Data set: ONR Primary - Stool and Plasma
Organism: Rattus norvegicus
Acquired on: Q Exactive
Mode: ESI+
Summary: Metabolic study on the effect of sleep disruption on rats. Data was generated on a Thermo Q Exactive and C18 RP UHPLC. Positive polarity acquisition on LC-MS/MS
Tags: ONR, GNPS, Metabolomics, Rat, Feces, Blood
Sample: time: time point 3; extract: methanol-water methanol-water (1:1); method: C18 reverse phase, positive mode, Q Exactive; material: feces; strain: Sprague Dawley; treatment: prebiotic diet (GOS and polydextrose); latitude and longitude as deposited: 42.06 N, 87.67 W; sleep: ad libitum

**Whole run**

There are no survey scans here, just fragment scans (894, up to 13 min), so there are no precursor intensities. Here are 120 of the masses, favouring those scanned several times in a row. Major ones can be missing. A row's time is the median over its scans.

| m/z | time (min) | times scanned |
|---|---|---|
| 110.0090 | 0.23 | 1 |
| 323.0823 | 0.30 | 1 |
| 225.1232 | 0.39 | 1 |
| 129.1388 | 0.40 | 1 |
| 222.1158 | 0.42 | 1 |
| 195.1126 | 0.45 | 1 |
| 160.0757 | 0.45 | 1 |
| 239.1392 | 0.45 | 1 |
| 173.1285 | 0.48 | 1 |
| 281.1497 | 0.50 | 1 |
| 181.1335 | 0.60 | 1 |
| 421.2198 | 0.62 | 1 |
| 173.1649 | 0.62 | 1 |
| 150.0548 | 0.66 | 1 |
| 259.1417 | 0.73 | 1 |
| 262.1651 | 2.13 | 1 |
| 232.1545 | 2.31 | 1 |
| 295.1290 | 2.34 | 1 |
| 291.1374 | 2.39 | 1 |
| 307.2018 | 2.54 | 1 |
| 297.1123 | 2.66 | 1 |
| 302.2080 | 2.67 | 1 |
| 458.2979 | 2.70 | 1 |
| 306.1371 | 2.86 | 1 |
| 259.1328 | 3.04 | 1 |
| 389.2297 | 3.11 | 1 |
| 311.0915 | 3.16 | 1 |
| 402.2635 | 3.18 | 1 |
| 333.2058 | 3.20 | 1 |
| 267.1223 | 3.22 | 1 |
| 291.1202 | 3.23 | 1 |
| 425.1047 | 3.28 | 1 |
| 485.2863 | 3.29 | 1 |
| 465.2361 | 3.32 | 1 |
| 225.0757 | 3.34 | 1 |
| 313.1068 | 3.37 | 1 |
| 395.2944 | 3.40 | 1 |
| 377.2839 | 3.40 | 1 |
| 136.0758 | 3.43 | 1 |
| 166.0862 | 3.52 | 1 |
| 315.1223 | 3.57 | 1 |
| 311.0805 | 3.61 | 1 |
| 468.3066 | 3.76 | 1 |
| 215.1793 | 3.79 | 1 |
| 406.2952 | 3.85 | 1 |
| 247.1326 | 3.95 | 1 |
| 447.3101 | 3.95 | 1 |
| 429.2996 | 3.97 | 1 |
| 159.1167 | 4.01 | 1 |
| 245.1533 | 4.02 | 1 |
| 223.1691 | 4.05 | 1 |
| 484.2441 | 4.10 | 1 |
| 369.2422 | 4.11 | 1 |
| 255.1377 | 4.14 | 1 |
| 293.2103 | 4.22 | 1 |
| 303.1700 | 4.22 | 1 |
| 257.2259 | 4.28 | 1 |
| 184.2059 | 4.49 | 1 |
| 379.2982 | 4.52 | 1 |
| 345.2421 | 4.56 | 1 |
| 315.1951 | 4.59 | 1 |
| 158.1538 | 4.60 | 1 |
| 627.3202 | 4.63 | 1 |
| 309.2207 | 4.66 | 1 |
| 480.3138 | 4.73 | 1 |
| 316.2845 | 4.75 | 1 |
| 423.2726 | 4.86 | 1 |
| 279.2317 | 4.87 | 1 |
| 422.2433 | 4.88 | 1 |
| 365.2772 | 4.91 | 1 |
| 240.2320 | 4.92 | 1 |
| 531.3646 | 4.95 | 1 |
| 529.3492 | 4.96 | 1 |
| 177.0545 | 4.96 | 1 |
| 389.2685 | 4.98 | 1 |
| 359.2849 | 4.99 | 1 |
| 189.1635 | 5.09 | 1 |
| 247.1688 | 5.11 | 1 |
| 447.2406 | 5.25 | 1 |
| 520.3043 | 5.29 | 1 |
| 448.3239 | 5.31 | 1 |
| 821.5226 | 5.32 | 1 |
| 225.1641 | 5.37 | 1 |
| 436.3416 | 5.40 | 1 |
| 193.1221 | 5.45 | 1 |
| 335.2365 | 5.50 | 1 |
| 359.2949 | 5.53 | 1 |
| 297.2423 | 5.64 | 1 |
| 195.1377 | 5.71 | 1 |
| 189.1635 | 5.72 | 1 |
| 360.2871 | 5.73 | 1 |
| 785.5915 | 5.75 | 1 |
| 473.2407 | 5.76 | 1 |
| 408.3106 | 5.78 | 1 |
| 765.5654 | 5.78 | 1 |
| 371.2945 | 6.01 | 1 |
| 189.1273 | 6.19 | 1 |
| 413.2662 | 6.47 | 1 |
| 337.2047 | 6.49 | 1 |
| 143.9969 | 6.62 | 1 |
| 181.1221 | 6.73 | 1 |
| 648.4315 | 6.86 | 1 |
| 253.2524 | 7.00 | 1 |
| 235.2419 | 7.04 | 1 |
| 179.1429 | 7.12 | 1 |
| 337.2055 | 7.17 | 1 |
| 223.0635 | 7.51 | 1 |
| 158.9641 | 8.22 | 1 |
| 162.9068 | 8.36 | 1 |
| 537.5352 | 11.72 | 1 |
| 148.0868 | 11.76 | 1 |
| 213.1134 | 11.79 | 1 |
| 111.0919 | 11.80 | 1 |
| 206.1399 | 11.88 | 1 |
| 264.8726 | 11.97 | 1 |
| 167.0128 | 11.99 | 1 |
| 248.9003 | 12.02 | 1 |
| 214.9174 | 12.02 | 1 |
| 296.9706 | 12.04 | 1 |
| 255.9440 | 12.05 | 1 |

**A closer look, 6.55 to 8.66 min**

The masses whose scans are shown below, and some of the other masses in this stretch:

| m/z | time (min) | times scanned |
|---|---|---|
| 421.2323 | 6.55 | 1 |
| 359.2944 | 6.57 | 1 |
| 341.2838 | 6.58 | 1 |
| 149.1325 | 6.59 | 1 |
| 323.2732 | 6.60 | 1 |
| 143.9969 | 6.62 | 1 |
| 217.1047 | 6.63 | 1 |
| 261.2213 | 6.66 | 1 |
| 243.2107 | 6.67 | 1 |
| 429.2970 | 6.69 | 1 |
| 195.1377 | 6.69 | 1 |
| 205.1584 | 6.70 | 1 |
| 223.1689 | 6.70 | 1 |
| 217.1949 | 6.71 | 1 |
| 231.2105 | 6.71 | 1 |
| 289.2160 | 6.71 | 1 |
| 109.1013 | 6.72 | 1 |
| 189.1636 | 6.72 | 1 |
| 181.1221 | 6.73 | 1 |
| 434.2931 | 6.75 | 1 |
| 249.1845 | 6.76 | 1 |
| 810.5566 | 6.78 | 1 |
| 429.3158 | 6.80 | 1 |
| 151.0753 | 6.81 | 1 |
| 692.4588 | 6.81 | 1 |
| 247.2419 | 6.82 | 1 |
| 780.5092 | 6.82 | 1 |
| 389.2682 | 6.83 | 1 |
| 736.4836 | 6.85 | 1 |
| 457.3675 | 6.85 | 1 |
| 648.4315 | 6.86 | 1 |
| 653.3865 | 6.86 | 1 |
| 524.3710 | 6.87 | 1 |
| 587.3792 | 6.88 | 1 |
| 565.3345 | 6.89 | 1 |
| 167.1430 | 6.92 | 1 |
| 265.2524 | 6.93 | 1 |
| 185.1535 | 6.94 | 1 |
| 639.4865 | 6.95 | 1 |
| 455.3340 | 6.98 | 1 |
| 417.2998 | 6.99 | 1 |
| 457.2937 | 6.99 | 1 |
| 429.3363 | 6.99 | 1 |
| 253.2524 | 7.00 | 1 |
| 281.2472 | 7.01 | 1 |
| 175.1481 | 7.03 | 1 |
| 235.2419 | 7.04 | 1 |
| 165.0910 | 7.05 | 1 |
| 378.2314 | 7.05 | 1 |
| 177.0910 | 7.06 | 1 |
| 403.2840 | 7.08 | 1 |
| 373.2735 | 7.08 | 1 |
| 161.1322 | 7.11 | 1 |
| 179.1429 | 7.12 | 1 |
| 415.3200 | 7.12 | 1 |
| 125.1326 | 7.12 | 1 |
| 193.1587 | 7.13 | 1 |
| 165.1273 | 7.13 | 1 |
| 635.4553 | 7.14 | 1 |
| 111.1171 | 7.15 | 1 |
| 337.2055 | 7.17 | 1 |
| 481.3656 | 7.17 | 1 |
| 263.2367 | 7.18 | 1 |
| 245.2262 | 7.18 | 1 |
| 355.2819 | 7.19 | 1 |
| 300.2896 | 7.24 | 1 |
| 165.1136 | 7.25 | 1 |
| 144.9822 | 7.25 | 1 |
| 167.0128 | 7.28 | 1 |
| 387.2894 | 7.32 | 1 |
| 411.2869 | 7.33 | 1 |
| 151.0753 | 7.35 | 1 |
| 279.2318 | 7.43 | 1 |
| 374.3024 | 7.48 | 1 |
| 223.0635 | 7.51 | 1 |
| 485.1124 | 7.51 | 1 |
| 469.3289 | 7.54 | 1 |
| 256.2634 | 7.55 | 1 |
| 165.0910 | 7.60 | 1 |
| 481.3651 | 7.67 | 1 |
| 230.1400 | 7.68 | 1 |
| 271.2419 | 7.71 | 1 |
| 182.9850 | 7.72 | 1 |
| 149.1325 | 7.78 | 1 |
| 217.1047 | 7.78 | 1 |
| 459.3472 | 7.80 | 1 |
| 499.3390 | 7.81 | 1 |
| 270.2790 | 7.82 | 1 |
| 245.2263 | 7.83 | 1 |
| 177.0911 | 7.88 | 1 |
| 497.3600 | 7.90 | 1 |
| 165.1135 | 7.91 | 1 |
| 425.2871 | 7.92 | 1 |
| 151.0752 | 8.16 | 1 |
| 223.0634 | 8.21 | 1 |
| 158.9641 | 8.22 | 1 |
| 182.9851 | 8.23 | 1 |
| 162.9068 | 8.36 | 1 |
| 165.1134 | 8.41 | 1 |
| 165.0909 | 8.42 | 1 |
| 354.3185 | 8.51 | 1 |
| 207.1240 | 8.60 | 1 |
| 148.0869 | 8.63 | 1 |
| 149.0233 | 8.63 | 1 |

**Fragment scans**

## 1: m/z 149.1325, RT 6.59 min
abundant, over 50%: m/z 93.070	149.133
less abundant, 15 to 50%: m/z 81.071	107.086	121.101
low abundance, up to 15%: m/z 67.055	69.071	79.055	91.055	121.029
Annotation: Composition C11H17+; not identified further. Confidence 1.00.
Annotated peaks: 67.055 C5H7+ (loss of C6H10) | 69.071 C5H9+ (loss of C6H8) | 79.055 C6H7+ (loss of C5H10) | 81.071 C6H9+ (loss of C5H8) | 91.055 C7H7+ (loss of C4H10) | 93.070 C7H9+ (loss of C4H8) | 107.086 C8H11+ (loss of C3H6) | 121.101 C9H13+ (loss of C2H4) | 149.133 C11H17+ (precursor)

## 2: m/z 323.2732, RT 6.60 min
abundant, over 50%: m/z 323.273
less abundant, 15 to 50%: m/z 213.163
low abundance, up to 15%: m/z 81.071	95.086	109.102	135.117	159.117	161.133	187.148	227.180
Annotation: Composition C24H35+; not identified further. Confidence 0.94.
Annotated peaks: 81.071 C6H9+ | 95.086 C7H11+ | 109.102 C8H13+ | 135.117 C10H15+ | 159.117 C12H15+ | 161.133 C12H17+ | 187.148 C14H19+ | 213.163 C16H21+ | 227.180 C17H23+ (loss of C7H12) | 323.273 C24H35+ (precursor)

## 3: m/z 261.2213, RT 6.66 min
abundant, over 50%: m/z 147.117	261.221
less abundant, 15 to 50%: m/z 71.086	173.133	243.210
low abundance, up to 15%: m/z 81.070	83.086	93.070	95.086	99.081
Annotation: Composition C18H29O+; not identified further. Another ion of the same compound would help confirm this. Confidence 0.97.
Annotated peaks: 71.086 C5H11+ | 81.070 C6H9+ | 83.086 C6H11+ | 93.070 C7H9+ | 95.086 C7H11+ | 99.081 C6H11O+ | 147.117 C11H15+ | 173.133 C13H17+ (loss of C5H12O) | 243.210 C18H27+ (loss of H2O) | 261.221 C18H29O+ (precursor)

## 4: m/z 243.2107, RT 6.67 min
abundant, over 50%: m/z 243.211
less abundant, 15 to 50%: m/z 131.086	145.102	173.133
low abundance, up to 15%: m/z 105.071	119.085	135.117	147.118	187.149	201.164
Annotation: Composition C18H27+; not identified further. Confidence 0.93.
Annotated peaks: 105.071 C8H9+ | 119.085 C9H11+ | 131.086 C10H11+ | 135.117 C10H15+ | 145.102 C11H13+ (loss of C7H14) | 147.118 C11H15+ (loss of C7H12) | 173.133 C13H17+ (loss of C5H10) | 187.149 C14H19+ (loss of C4H8) | 201.164 C15H21+ (loss of C3H6) | 243.211 C18H27+ (precursor)
Candidates for C18H26 [M+H]+, with the chance of each: 15% octadeca-6,9,12-triyne, CCCCCC#CCC#CCC#CCCCCC | 85% other

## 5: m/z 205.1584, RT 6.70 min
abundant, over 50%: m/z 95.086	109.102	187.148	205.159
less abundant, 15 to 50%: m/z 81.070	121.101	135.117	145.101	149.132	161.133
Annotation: Composition C14H21O+; not identified further. Confidence 1.00.
Annotated peaks: 81.070 C6H9+ | 95.086 C7H11+ | 109.102 C8H13+ (loss of C6H8O) | 121.101 C9H13+ (loss of C5H8O) | 135.117 C10H15+ (loss of C4H6O) | 145.101 C11H13+ (loss of C3H8O) | 149.132 C11H17+ (loss of C3H4O) | 161.133 C12H17+ (loss of C2H4O) | 187.148 C14H19+ (loss of H2O) | 205.159 C14H21O+ (precursor)

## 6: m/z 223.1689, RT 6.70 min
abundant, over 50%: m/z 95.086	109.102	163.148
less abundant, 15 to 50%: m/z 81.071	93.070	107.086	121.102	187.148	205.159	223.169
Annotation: Composition C14H23O2+; not identified further. Confidence 1.00.
Annotated peaks: 81.071 C6H9+ | 93.070 C7H9+ | 95.086 C7H11+ | 107.086 C8H11+ | 109.102 C8H13+ | 121.102 C9H13+ | 163.148 C12H19+ (loss of C2H4O2) | 187.148 C14H19+ (loss of 2 H2O) | 205.159 C14H21O+ (loss of H2O) | 223.169 C14H23O2+ (precursor)

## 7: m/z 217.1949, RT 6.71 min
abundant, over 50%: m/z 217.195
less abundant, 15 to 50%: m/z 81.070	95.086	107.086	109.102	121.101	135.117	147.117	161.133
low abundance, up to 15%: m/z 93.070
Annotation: Composition C16H25+; not identified further. Confidence 1.00.
Annotated peaks: 81.070 C6H9+ | 93.070 C7H9+ | 95.086 C7H11+ | 107.086 C8H11+ | 109.102 C8H13+ | 121.101 C9H13+ (loss of C7H12) | 135.117 C10H15+ (loss of C6H10) | 147.117 C11H15+ (loss of C5H10) | 161.133 C12H17+ (loss of C4H8) | 217.195 C16H25+ (precursor)

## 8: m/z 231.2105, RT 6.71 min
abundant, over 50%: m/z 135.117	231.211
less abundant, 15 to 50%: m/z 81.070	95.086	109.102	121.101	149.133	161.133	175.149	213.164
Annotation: Composition C17H27+; not identified further. Confidence 1.00.
Annotated peaks: 81.070 C6H9+ | 95.086 C7H11+ | 109.102 C8H13+ | 121.101 C9H13+ | 135.117 C10H15+ (loss of C7H12) | 149.133 C11H17+ (loss of C6H10) | 161.133 C12H17+ (loss of C5H10) | 175.149 C13H19+ (loss of C4H8) | 231.211 C17H27+ (precursor)
Candidates for C17H28O [M+H-H2O]+, with the chance of each: 11% OC1(C2CCC3CCCCC3C2)C2CCCCC21 | 5% 8-(cyclohepten-1-yl)spiro[4.5]decan-8-ol, OC1(C2=CCCCCC2)CCC2(CCCC2)CC1 | 4% di(cycloocten-1-yl)methanol, OC(C1=CCCCCCC1)C1=CCCCCCC1 | 80% other

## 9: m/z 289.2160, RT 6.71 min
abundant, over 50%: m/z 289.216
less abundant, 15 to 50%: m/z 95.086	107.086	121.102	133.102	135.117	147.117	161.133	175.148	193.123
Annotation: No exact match. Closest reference: FA 20:4;O ([M+H-H2O]+ 303.2319), shifted by -14.0157 (-CH2). Ion formula C19H29O2+. The formula is firmer than the structure.
Annotated peaks: 95.086 C7H11+ | 107.086 C8H11+ | 121.102 C9H13+ | 133.102 C10H13+ | 135.117 C10H15+ | 147.117 C11H15+ | 161.133 C12H17+ | 175.148 C13H19+ | 193.123 C12H17O2+ (loss of C7H12) | 289.216 C19H29O2+ (precursor)

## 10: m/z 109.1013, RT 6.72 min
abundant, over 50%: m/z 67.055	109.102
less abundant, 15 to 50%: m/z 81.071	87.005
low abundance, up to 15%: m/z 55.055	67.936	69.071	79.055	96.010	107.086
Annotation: Composition C8H13+; not identified further. Confidence 1.00.
Annotated peaks: 55.055 C4H7+ (loss of C4H6) | 67.055 C5H7+ (loss of C3H6) | 79.055 C6H7+ (loss of C2H6) | 81.071 C6H9+ (loss of C2H4) | 109.102 C8H13+ (precursor)

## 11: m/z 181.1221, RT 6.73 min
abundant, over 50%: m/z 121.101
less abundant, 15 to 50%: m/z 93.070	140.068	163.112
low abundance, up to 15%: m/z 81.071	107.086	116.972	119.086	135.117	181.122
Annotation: C11H17O2+; most likely C11H16O2 as [M+H]+. No structure assigned. Confidence 0.90.
Annotated peaks: 81.071 C6H9+ | 93.070 C7H9+ (loss of C4H8O2) | 107.086 C8H11+ (loss of C3H6O2) | 119.086 C9H11+ (loss of C2H6O2) | 121.101 C9H13+ (loss of C2H4O2) | 135.117 C10H15+ (loss of CH2O2) | 163.112 C11H15O+ (loss of H2O) | 181.122 C11H17O2+ (precursor)

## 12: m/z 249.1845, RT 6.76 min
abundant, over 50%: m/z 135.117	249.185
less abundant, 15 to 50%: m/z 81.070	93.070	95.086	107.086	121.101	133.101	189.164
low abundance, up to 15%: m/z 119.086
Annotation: Composition C16H25O2+; not identified further. Confidence 1.00.
Annotated peaks: 81.070 C6H9+ | 93.070 C7H9+ | 95.086 C7H11+ | 107.086 C8H11+ | 119.086 C9H11+ | 121.101 C9H13+ | 133.101 C10H13+ | 135.117 C10H15+ | 189.164 C14H21+ (loss of C2H4O2) | 249.185 C16H25O2+ (precursor)

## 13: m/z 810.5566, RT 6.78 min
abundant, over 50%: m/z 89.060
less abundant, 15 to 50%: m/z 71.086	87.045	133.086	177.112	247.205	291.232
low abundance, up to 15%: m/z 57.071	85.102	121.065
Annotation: C41H80NO14+; most likely C41H76O14 as [M+NH4]+. No structure assigned. Confidence 0.93.
Annotated peaks: 57.071 C4H9+ | 71.086 C5H11+ | 85.102 C6H13+ | 87.045 C4H7O2+ | 89.060 C4H9O2+ | 121.065 C8H9O+ | 133.086 C6H13O3+ | 177.112 C8H17O4+ | 291.232 C19H31O2+
Candidates for C41H76O14 [M+NH4]+, with the chance of each: 46% CCCCCCCCCc1ccc(OCCOCCOCCOCCOCCOCCOCCOCCOCCOCCOCCOCCOCCO)cc1 | 7% CCCCCCC(C)(C)c1ccc(OCCOCCOCCOCCOCCOCCOCCOCCOCCOCCOCCOCCOCCO)cc1 | 5% CCC(C)CCC(CC)c1ccc(OCCOCCOCCOCCOCCOCCOCCOCCOCCOCCOCCOCCOCCO)cc1 | 4% CCCCCC(C)(CC)c1ccc(OCCOCCOCCOCCOCCOCCOCCOCCOCCOCCOCCOCCOCCO)cc1 | 38% other

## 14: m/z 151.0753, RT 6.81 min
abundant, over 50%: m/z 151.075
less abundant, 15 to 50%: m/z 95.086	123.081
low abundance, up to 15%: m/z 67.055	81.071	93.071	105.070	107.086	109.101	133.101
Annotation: Composition C9H11O2+; not identified further. Confidence 1.00.
Annotated peaks: 67.055 C5H7+ (loss of C4H4O2) | 81.071 C6H9+ (loss of C3H2O2) | 93.071 C7H9+ (loss of C2H2O2) | 95.086 C7H11+ (loss of C2O2) | 105.070 C8H9+ (loss of CH2O2) | 107.086 C8H11+ (loss of CO2) | 123.081 C8H11O+ (loss of CO) | 151.075 C9H11O2+ (precursor)
Candidates for C9H10O2 [M+H]+, with the chance of each: 12% 2-Ethyl-4-(2-furanyl)-2-propenal, CCC(C=O)=Cc1ccco1 | 6% 2-methyl-3-(3-methylfuran-2-yl)prop-2-enal, CC(C=O)=Cc1occc1C | 82% other

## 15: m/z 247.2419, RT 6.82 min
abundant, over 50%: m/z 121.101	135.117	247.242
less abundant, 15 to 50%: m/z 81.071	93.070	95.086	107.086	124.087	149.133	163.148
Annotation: Composition C18H31+; not identified further. Confidence 1.00.
Annotated peaks: 81.071 C6H9+ | 93.070 C7H9+ | 95.086 C7H11+ | 107.086 C8H11+ | 121.101 C9H13+ | 135.117 C10H15+ | 149.133 C11H17+ (loss of C7H14) | 163.148 C12H19+ (loss of C6H12) | 247.242 C18H31+ (precursor)

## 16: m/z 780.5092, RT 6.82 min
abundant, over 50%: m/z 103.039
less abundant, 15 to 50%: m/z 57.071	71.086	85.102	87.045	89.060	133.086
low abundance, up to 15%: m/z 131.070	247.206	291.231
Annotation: C39H74NO14+; most likely C39H70O14 as [M+NH4]+. No structure assigned. Confidence 0.99. Likely class: Phenol ethers.
Annotated peaks: 57.071 C4H9+ | 71.086 C5H11+ | 85.102 C6H13+ | 87.045 C4H7O2+ | 89.060 C4H9O2+ | 103.039 C4H7O3+ | 131.070 C6H11O3+ | 133.086 C6H13O3+ | 247.206 C17H27O+
Candidates for C39H70O14 [M+NH4]+, with the chance of each: 43% CCCCCCCCCc1ccc(OCCOCCOCCOCCOCCOCCOCCOCCOCCOCCOCCOCC(=O)O)cc1 | 6% CCC(C)CCC(CC)c1ccc(OCCOCCOCCOCCOCCOCCOCCOCCOCCOCCOCCOCC(=O)O)cc1 | 51% other

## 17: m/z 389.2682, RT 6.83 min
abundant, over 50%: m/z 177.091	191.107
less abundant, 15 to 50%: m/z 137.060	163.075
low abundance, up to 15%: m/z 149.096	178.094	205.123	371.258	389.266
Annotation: Composition C24H37O4+; not identified further. Confidence 0.96.
Annotated peaks: 137.060 C8H9O2+ | 163.075 C10H11O2+ | 177.091 C11H13O2+ | 191.107 C12H15O2+ | 389.266 C24H37O4+ (precursor)

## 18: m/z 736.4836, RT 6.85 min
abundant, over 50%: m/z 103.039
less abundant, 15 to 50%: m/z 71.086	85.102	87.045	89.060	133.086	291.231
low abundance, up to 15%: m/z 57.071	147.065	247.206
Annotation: C37H70NO13+; most likely C37H66O13 as [M+NH4]+. No structure assigned. Confidence 0.99. Likely class: Phenol ethers.
Annotated peaks: 57.071 C4H9+ | 71.086 C5H11+ | 85.102 C6H13+ | 87.045 C4H7O2+ | 89.060 C4H9O2+ | 103.039 C4H7O3+ | 133.086 C6H13O3+ | 147.065 C6H11O4+ | 247.206 C17H27O+
Candidates for C37H66O13 [M+NH4]+, with the chance of each: 45% CCCCCCCCCc1ccc(OCCOCCOCCOCCOCCOCCOCCOCCOCCOCCOCC(=O)O)cc1 | 7% CCC(C)CCC(CC)c1ccc(OCCOCCOCCOCCOCCOCCOCCOCCOCCOCCOCC(=O)O)cc1 | 48% other

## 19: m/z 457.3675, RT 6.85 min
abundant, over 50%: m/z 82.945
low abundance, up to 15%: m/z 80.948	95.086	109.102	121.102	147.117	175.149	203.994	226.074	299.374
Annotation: Composition C30H49O3+; not identified further. Some main peaks are unassigned, so the spectrum may be mixed.

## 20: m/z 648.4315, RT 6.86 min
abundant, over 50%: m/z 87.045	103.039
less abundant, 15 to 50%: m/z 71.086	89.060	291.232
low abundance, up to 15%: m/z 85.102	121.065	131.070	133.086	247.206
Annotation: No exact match. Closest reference: Nonoxynol-9, CCCCCCCCCc1ccc(OCCOCCOCCOCCOCCOCCOCCOCCOCCO)cc1 ([M+NH4]+ 634.4525), shifted by +13.9793 (+O -H2). So [M+NH4]+ of C33H58O11. Most simply CH2 oxidized to a carbonyl, position undetermined. The scaffold is a hypothesis.
Annotated peaks: 71.086 C5H11+ | 85.102 C6H13+ | 87.045 C4H7O2+ | 89.060 C4H9O2+ | 103.039 C4H7O3+ | 121.065 C8H9O+ | 131.070 C6H11O3+ | 133.086 C6H13O3+ | 247.206 C17H27O+ | 291.232 C19H31O2+

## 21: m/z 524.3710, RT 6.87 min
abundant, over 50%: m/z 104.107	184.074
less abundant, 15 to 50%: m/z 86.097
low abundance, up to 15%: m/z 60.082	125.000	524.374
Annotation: LPC 18:0, C26H54NO7P, [M+H]+; lysophosphatidylcholine by its class-specific fragments.
Annotated peaks: 60.082 C3H10N+ | 86.097 C5H12N+ | 104.107 C5H14NO+ | 125.000 C2H6O4P+ | 184.074 C5H15NO4P+ | 524.374 C26H55NO7P+ (precursor)

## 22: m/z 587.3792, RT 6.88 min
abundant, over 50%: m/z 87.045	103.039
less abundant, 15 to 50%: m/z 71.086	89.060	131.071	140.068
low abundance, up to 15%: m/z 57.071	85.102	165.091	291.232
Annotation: [M+H]+ of C31H54O10, probably CCCCCCCCCc1ccc(OCCOCCOCCOCCOCCOCCOCCOCC(=O)O)cc1. Confidence 0.73. Likely class: Phenol ethers.
Annotated peaks: 57.071 C4H9+ (*CCCC) | 71.086 C5H11+ (*CCCCC) | 85.102 C6H13+ (*CCCCCC) | 87.045 C4H7O2+ | 89.060 C4H9O2+ | 103.039 C4H7O3+ (*CCOCC(=O)O) | 131.071 C6H11O3+ | 165.091 C10H13O2+ | 291.232 C19H31O2+ (*CCOCCOc1ccc(CCCCCCCCC)cc1)
Candidates for C31H54O10 [M+H]+, with the chance of each: 73% CCCCCCCCCc1ccc(OCCOCCOCCOCCOCCOCCOCCOCC(=O)O)cc1 | 27% other

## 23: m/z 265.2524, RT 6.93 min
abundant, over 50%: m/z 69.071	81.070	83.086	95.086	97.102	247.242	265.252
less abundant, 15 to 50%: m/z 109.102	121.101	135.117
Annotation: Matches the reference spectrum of FA 18:1: C18H34O2, ion [M+H-H2O]+. Belongs to fatty acid.
Annotated peaks: 69.071 C5H9+ | 81.070 C6H9+ | 83.086 C6H11+ | 95.086 C7H11+ | 97.102 C7H13+ | 109.102 C8H13+ | 121.101 C9H13+ | 135.117 C10H15+ | 247.242 C18H31+ (loss of H2O) | 265.252 C18H33O+ (precursor)

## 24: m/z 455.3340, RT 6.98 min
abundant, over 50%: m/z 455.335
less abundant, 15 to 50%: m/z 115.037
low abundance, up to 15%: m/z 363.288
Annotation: Composition C24H48NaO6+; not identified further. Confidence 0.97. Likely class: Fatty Acyls.
Annotated peaks: 115.037 C3H8NaO3+ | 363.288 C21H40NaO3+ (loss of C3H8O3) | 455.335 C24H48NaO6+ (precursor)

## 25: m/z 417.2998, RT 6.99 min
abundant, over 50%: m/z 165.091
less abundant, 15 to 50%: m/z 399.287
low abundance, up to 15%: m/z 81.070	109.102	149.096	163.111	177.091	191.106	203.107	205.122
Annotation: Composition C26H41O4+; not identified further. Confidence 1.00. Likely class: Prenol lipids.
Annotated peaks: 81.070 C6H9+ | 109.102 C8H13+ | 149.096 C10H13O+ | 163.111 C11H15O+ | 165.091 C10H13O2+ | 177.091 C11H13O2+ | 191.106 C12H15O2+ | 203.107 C13H15O2+ | 205.122 C13H17O2+

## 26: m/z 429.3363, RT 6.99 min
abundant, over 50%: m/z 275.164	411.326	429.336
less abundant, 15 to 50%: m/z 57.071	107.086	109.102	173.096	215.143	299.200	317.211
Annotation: Composition C28H45O3+; not identified further. Confidence 1.00.
Annotated peaks: 57.071 C4H9+ | 107.086 C8H11+ | 109.102 C8H13+ | 173.096 C12H13O+ | 215.143 C15H19O+ | 275.164 C17H23O3+ | 299.200 C20H27O2+ | 317.211 C20H29O3+ | 411.326 C28H43O2+ (loss of H2O) | 429.336 C28H45O3+ (precursor)

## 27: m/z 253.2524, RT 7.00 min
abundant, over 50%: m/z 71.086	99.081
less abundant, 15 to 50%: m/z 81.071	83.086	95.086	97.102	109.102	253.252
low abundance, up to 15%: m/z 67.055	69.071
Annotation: Composition C17H33O+; not identified further. Confidence 1.00.
Annotated peaks: 67.055 C5H7+ | 69.071 C5H9+ | 71.086 C5H11+ | 81.071 C6H9+ | 83.086 C6H11+ | 95.086 C7H11+ | 97.102 C7H13+ | 99.081 C6H11O+ | 109.102 C8H13+ | 253.252 C17H33O+ (precursor)

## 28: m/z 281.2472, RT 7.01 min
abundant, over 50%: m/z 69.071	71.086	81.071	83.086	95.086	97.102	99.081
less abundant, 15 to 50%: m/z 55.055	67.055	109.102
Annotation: Composition C18H33O2+; not identified further. Confidence 1.00. Likely class: Fatty Acyls.
Annotated peaks: 55.055 C4H7+ | 67.055 C5H7+ | 69.071 C5H9+ | 71.086 C5H11+ | 81.071 C6H9+ | 83.086 C6H11+ | 95.086 C7H11+ | 97.102 C7H13+ | 99.081 C6H11O+ | 109.102 C8H13+

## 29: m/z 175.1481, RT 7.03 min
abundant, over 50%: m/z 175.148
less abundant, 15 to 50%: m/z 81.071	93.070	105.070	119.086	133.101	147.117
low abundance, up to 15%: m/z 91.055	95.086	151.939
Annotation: Composition C13H19+; not identified further. Confidence 1.00.
Annotated peaks: 81.071 C6H9+ (loss of C7H10) | 91.055 C7H7+ (loss of C6H12) | 93.070 C7H9+ (loss of C6H10) | 95.086 C7H11+ (loss of C6H8) | 105.070 C8H9+ (loss of C5H10) | 119.086 C9H11+ (loss of C4H8) | 133.101 C10H13+ (loss of C3H6) | 147.117 C11H15+ (loss of C2H4) | 175.148 C13H19+ (precursor)

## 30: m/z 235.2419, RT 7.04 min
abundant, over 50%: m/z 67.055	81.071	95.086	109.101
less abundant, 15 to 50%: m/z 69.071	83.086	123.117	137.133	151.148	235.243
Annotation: Composition C17H31+; not identified further. Confidence 1.00.
Annotated peaks: 67.055 C5H7+ | 69.071 C5H9+ | 81.071 C6H9+ | 83.086 C6H11+ | 95.086 C7H11+ | 109.101 C8H13+ | 123.117 C9H15+ | 137.133 C10H17+ (loss of C7H14) | 151.148 C11H19+ (loss of C6H12) | 235.243 C17H31+ (precursor)
Candidates, with the chance of each: 12% heptadeca-8,10-dien-7-ol, CCCCCCC=CC=CC(O)CCCCCC as [M+H-H2O]+ | 12% heptadeca-9,11-dien-8-ol, CCCCCC=CC=CC(O)CCCCCCC as [M+H-H2O]+ | 12% heptadeca-7,9-dien-6-ol, CCCCCCCC=CC=CC(O)CCCCC as [M+H-H2O]+ | 8% 3Z,6Z,9Z-Heptadecatriene, CCC=CCC=CCC=CCCCCCCC as [M+H]+ | 56% other

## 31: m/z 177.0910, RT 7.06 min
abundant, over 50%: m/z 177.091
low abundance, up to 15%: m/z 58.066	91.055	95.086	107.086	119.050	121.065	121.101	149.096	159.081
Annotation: Composition C11H13O2+; not identified further. Confidence 1.00.
Annotated peaks: 91.055 C7H7+ (loss of C4H6O2) | 95.086 C7H11+ (loss of C4H2O2) | 107.086 C8H11+ (loss of C3H2O2) | 119.050 C8H7O+ (loss of C3H6O) | 121.065 C8H9O+ (loss of C3H4O) | 121.101 C9H13+ (loss of C2O2) | 149.096 C10H13O+ (loss of CO) | 159.081 C11H11O+ (loss of H2O) | 177.091 C11H13O2+ (precursor)

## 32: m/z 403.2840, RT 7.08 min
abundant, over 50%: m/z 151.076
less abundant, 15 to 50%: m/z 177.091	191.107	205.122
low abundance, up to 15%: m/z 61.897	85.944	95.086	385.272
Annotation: Composition C25H39O4+; not identified further. Confidence 1.00.
Annotated peaks: 95.086 C7H11+ | 151.076 C9H11O2+ | 177.091 C11H13O2+ | 191.107 C12H15O2+ | 205.122 C13H17O2+

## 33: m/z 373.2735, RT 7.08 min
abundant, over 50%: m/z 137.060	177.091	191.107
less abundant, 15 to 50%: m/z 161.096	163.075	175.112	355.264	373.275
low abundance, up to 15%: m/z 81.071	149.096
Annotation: Composition C24H37O3+; not identified further. Confidence 0.99.
Annotated peaks: 81.071 C6H9+ | 137.060 C8H9O2+ | 149.096 C10H13O+ | 161.096 C11H13O+ | 163.075 C10H11O2+ | 175.112 C12H15O+ | 177.091 C11H13O2+ | 191.107 C12H15O2+ | 355.264 C24H35O2+ (loss of H2O) | 373.275 C24H37O3+ (precursor)

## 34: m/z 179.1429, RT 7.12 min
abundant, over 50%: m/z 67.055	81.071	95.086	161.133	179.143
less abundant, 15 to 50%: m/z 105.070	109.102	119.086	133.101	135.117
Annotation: Composition C12H19O+; not identified further. Confidence 1.00.
Annotated peaks: 67.055 C5H7+ | 81.071 C6H9+ (loss of C6H10O) | 95.086 C7H11+ (loss of C5H8O) | 105.070 C8H9+ (loss of C4H10O) | 109.102 C8H13+ (loss of C4H6O) | 119.086 C9H11+ (loss of C3H8O) | 133.101 C10H13+ (loss of C2H6O) | 135.117 C10H15+ (loss of C2H4O) | 161.133 C12H17+ (loss of H2O) | 179.143 C12H19O+ (precursor)

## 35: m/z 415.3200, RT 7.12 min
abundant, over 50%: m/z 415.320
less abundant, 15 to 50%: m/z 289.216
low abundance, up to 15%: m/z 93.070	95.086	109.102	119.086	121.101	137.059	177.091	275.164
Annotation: Composition C27H43O3+; not identified further. Confidence 0.97.
Annotated peaks: 93.070 C7H9+ | 95.086 C7H11+ | 109.102 C8H13+ | 119.086 C9H11+ | 121.101 C9H13+ | 137.059 C8H9O2+ | 177.091 C11H13O2+ | 275.164 C17H23O3+ | 289.216 C19H29O2+ | 415.320 C27H43O3+ (precursor)
Candidates for C27H42O3 [M+H]+, with the chance of each: 7% [2-(4,8,12-trimethyltridecyl)-2H-chromen-6-yl] acetate, CC(=O)Oc1ccc2c(c1)C=CC(CCCC(C)CCCC(C)CCCC(C)C)O2 | 3% CCCCCCCCCC=CCC1(C)CCc2c(C)c(OC(C)=O)c(C)c(C)c2O1 | 90% other

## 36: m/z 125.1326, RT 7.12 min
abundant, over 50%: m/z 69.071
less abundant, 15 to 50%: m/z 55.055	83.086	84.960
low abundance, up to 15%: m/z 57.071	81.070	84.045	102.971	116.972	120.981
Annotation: Composition C9H17+; not identified further. Confidence 0.99.
Annotated peaks: 55.055 C4H7+ (loss of C5H10) | 57.071 C4H9+ (loss of C5H8) | 69.071 C5H9+ (loss of C4H8) | 81.070 C6H9+ (loss of C3H8) | 83.086 C6H11+ (loss of C3H6)

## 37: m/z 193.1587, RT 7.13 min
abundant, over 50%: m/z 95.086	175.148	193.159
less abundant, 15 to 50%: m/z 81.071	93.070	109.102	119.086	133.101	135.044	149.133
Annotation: Composition C13H21O+; not identified further. Confidence 1.00.
Annotated peaks: 81.071 C6H9+ | 93.070 C7H9+ | 95.086 C7H11+ (loss of C6H10O) | 109.102 C8H13+ (loss of C5H8O) | 119.086 C9H11+ (loss of C4H10O) | 133.101 C10H13+ (loss of C3H8O) | 149.133 C11H17+ (loss of C2H4O) | 175.148 C13H19+ (loss of H2O) | 193.159 C13H21O+ (precursor)

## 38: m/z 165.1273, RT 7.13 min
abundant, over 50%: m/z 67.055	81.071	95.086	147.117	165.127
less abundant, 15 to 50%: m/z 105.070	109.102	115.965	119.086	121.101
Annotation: Composition C11H17O+; not identified further. Confidence 1.00.
Annotated peaks: 67.055 C5H7+ (loss of C6H10O) | 81.071 C6H9+ (loss of C5H8O) | 95.086 C7H11+ (loss of C4H6O) | 105.070 C8H9+ (loss of C3H8O) | 109.102 C8H13+ (loss of C3H4O) | 119.086 C9H11+ (loss of C2H6O) | 121.101 C9H13+ (loss of C2H4O) | 147.117 C11H15+ (loss of H2O) | 165.127 C11H17O+ (precursor)

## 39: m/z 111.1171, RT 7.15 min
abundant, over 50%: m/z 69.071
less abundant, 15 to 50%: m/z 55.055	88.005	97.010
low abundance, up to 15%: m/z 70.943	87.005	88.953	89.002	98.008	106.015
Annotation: Composition C8H15+; not identified further. Confidence 0.99.
Annotated peaks: 55.055 C4H7+ (loss of C4H8) | 69.071 C5H9+ (loss of C3H6)

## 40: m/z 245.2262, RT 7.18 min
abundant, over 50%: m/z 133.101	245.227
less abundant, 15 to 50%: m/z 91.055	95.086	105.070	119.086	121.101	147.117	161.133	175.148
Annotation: Composition C18H29+; not identified further. Confidence 1.00.
Annotated peaks: 91.055 C7H7+ | 95.086 C7H11+ | 105.070 C8H9+ | 119.086 C9H11+ | 121.101 C9H13+ | 133.101 C10H13+ | 147.117 C11H15+ (loss of C7H14) | 161.133 C12H17+ (loss of C6H12) | 175.148 C13H19+ (loss of C5H10) | 245.227 C18H29+ (precursor)

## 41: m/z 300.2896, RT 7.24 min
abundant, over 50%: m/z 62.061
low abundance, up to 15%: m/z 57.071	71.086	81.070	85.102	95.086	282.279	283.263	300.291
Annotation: Level 2: Palmitoylethanolamide | C18H37NO2 | [M+H]+ | CCCCCCCCCCCCCCCC(=O)NCCO In shorthand, NAE 16:0. The spectrum does not place double bonds or branches. Class: Carboximidic acids and derivatives.
Annotated peaks: 57.071 C4H9+ | 62.061 C2H8NO+ | 71.086 C5H11+ | 81.070 C6H9+ | 85.102 C6H13+ | 95.086 C7H11+ | 282.279 C18H36NO+ (loss of H2O) | 283.263 C18H35O2+ (loss of NH3) | 300.291 C18H38NO2+ (precursor)

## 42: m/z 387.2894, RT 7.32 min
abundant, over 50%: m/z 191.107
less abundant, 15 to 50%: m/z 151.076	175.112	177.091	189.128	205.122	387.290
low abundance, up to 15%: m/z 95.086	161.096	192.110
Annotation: Tentative composition C25H39O3+. Confidence 0.89.
Annotated peaks: 95.086 C7H11+ | 151.076 C9H11O2+ | 161.096 C11H13O+ | 175.112 C12H15O+ | 177.091 C11H13O2+ | 189.128 C13H17O+ | 191.107 C12H15O2+ | 205.122 C13H17O2+ | 387.290 C25H39O3+ (precursor)

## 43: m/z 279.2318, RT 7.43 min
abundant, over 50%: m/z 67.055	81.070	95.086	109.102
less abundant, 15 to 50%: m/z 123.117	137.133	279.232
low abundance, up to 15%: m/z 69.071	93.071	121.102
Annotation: Composition C18H31O2+; not identified further. Confidence 1.00. Likely class: Fatty Acyls.
Annotated peaks: 67.055 C5H7+ | 69.071 C5H9+ | 81.070 C6H9+ | 93.071 C7H9+ | 95.086 C7H11+ | 109.102 C8H13+ | 121.102 C9H13+ | 123.117 C9H15+ | 137.133 C10H17+ | 279.232 C18H31O2+ (precursor)

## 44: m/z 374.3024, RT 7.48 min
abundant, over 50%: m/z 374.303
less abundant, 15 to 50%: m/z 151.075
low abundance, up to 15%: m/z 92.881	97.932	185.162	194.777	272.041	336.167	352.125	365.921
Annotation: Composition C22H41NNaO2+; not identified further. Another ion of the same compound would help confirm this.

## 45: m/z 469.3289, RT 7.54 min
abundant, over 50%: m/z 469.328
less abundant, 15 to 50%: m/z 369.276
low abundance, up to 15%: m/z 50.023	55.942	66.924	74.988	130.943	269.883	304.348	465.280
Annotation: Tentative composition C28H46NaO4+. This scan alone may not settle the call.

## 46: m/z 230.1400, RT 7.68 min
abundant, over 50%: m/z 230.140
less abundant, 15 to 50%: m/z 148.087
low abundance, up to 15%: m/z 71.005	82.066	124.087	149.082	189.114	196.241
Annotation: Composition C12H16N5+; not identified further. Confidence 1.00. Likely class: Diazines.
Annotated peaks: 82.066 C5H8N+ | 124.087 C6H10N3+ | 148.087 C8H10N3+ (loss of C4H6N2) | 149.082 C7H9N4+ (loss of C5H7N) | 189.114 C10H13N4+ (loss of C2H3N) | 230.140 C12H16N5+ (precursor)

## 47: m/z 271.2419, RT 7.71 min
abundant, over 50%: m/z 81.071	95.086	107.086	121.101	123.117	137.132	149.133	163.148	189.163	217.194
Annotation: Composition C20H31+; not identified further. Confidence 0.96.
Annotated peaks: 81.071 C6H9+ | 95.086 C7H11+ | 107.086 C8H11+ | 121.101 C9H13+ | 123.117 C9H15+ | 137.132 C10H17+ | 149.133 C11H17+ | 163.148 C12H19+ | 189.163 C14H21+ (loss of C6H10)

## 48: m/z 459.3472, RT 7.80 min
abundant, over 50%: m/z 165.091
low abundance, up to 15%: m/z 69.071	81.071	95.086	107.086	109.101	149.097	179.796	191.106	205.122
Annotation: Composition C29H47O4+; not identified further. Confidence 1.00. Likely class: Prenol lipids.
Annotated peaks: 69.071 C5H9+ | 81.071 C6H9+ | 95.086 C7H11+ | 107.086 C8H11+ | 109.101 C8H13+ | 149.097 C10H13O+ | 165.091 C10H13O2+ | 191.106 C12H15O2+ | 205.122 C13H17O2+

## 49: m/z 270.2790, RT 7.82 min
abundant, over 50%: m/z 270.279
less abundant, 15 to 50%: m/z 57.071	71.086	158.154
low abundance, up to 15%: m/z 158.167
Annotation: C17H36NO+; most likely C17H35NO as [M+H]+. No structure assigned. Confidence 0.97.
Annotated peaks: 57.071 C4H9+ | 71.086 C5H11+ | 158.154 C9H20NO+ | 270.279 C17H36NO+ (precursor)
Candidates for C17H35NO [M+H]+, with the chance of each: 28% N,N-bis(2-ethylhexyl)formamide, CCCCC(CC)CN(C=O)CC(CC)CCCC | 6% N,N-dioctylformamide, CCCCCCCCN(C=O)CCCCCCCC | 4% N-octylnonanamide, CCCCCCCCNC(=O)CCCCCCCC | 62% other

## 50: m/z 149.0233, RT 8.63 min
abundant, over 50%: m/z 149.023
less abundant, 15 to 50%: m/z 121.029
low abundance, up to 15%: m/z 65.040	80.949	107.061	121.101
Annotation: Composition C8H5O3+; not identified further. Confidence 1.00.
Annotated peaks: 65.040 C5H5+ (loss of C3O3) | 121.029 C7H5O2+ (loss of CO) | 149.023 C8H5O3+ (precursor)

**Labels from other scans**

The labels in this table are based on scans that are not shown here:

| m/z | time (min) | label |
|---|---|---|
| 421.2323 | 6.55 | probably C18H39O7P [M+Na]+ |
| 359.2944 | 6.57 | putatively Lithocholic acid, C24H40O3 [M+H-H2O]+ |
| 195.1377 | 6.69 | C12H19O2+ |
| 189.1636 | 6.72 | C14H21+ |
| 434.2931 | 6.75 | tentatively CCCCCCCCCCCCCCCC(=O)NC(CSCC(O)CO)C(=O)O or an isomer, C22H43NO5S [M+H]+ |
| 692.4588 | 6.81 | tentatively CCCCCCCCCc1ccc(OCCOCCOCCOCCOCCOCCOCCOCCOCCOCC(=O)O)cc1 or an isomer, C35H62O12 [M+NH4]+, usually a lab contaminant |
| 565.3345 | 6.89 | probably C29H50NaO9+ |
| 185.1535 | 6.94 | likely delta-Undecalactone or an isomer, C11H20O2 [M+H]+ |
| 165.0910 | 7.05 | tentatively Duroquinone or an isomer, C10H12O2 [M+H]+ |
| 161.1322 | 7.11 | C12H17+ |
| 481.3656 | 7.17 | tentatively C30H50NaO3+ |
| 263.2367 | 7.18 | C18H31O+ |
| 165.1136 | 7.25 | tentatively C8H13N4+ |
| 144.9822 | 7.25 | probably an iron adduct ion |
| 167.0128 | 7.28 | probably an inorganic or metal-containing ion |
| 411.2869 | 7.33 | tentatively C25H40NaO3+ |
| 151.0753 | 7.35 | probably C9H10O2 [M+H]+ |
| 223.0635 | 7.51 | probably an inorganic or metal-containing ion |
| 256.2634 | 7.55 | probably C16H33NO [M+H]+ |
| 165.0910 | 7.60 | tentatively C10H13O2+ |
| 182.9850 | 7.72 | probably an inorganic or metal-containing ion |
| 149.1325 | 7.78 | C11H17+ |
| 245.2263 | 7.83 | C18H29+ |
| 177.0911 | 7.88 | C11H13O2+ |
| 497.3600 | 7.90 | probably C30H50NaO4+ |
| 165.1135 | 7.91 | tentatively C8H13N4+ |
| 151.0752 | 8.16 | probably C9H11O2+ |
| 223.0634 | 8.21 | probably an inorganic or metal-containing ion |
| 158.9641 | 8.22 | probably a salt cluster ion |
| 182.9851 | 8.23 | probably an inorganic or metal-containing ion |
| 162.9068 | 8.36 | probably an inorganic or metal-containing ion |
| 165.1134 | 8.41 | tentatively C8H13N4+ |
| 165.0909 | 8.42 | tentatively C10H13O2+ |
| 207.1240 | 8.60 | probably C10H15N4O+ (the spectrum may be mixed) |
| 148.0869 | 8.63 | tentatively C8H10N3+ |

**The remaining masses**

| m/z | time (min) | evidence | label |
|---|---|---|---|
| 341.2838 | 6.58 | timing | probably [M+H-2H2O]+ of the molecule that gives 359.2944 (putatively Lithocholic acid) |
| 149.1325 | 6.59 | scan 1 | C11H17+ |
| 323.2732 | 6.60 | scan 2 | C24H35+ |
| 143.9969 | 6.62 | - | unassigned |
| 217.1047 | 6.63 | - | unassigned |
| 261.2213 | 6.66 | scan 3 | probably C18H29O+ |
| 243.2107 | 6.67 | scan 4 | C18H27+ |
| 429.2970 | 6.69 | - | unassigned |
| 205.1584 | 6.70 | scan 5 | C14H21O+ |
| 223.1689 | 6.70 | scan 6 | C14H23O2+ |
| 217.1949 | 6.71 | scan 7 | C16H25+ |
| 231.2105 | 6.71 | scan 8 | C17H27+ |
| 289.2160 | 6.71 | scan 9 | C19H29O2+ |
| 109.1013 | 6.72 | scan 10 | C8H13+ |
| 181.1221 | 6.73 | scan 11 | probably C11H16O2 [M+H]+ |
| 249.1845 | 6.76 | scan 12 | C16H25O2+ |
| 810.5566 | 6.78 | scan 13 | probably C41H76O14 [M+NH4]+ |
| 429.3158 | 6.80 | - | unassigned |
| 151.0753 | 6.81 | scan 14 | C9H11O2+ |
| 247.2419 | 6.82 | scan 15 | C18H31+ |
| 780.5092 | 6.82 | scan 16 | probably C39H70O14 [M+NH4]+ |
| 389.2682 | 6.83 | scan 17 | C24H37O4+ |
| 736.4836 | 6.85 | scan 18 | probably C37H66O13 [M+NH4]+ |
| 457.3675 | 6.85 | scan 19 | probably C30H49O3+ (the spectrum may be mixed) |
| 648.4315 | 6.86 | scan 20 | probably C33H58O11 [M+NH4]+ |
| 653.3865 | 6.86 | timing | probably [M+Na]+ of the molecule that gives 648.4315 (C33H58O11) |
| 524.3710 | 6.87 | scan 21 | LPC 18:0, C26H54NO7P [M+H]+ |
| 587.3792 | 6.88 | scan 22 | likely CCCCCCCCCc1ccc(OCCOCCOCCOCCOCCOCCOCCOCC(=O)O)cc1, C31H54O10 [M+H]+, usually a lab contaminant |
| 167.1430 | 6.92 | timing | probably [M+H-H2O]+ of the molecule that gives 185.1535 (likely delta-Undecalactone or an isomer) |
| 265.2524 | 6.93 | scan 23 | putatively FA 18:1, C18H34O2 [M+H-H2O]+ |
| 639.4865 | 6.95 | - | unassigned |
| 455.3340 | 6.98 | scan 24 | C24H48NaO6+ |
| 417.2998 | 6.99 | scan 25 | C26H41O4+ |
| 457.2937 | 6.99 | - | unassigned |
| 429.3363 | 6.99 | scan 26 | C28H45O3+ |
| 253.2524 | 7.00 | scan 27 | C17H33O+ |
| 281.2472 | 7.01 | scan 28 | C18H33O2+ |
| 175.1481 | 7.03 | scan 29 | C13H19+ |
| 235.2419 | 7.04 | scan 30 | C17H31+ |
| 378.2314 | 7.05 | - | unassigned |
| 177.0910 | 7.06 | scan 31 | C11H13O2+ |
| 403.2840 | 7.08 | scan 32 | C25H39O4+ |
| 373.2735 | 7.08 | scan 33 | C24H37O3+ |
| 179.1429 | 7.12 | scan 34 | C12H19O+ |
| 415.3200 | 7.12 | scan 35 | C27H43O3+ |
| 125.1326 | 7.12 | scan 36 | C9H17+ |
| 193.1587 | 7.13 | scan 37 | C13H21O+ |
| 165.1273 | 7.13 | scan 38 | C11H17O+ |
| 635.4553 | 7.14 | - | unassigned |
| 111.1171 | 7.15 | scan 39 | C8H15+ |
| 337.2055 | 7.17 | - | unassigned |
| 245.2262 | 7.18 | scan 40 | C18H29+ |
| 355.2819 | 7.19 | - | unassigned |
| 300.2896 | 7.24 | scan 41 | putatively Palmitoylethanolamide or an isomer, C18H37NO2 [M+H]+ |
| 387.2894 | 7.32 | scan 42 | tentatively C25H39O3+ |
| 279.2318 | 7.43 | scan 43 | C18H31O2+ |
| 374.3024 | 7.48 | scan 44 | probably C22H41NNaO2+ |
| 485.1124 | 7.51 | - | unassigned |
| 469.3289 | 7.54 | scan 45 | tentatively C28H46NaO4+ |
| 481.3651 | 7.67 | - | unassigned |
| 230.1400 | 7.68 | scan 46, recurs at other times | C12H16N5+ (perhaps background, or a peak's tail) |
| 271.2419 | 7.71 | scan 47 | C20H31+ |
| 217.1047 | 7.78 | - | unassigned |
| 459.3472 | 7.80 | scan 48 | C29H47O4+ |
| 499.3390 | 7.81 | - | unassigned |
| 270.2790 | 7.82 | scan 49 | probably C17H35NO [M+H]+ |
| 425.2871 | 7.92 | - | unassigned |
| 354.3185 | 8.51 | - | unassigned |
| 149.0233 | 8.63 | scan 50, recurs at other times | C8H5O3+ (perhaps background, or a peak's tail) |

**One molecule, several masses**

- At 6.57 min, 2 masses probably come from one molecule, putatively Lithocholic acid (C24H40O3): 359.2944 [M+H-H2O]+ and 341.2838 [M+H-2H2O]+.
- At 6.86 min, 2 masses probably come from one molecule, C33H58O11: 648.4315 [M+NH4]+ and 653.3865 [M+Na]+.
- At 6.94 min, 2 masses probably come from one molecule, likely delta-Undecalactone or an isomer (C11H20O2): 185.1535 [M+H]+ and 167.1430 [M+H-H2O]+.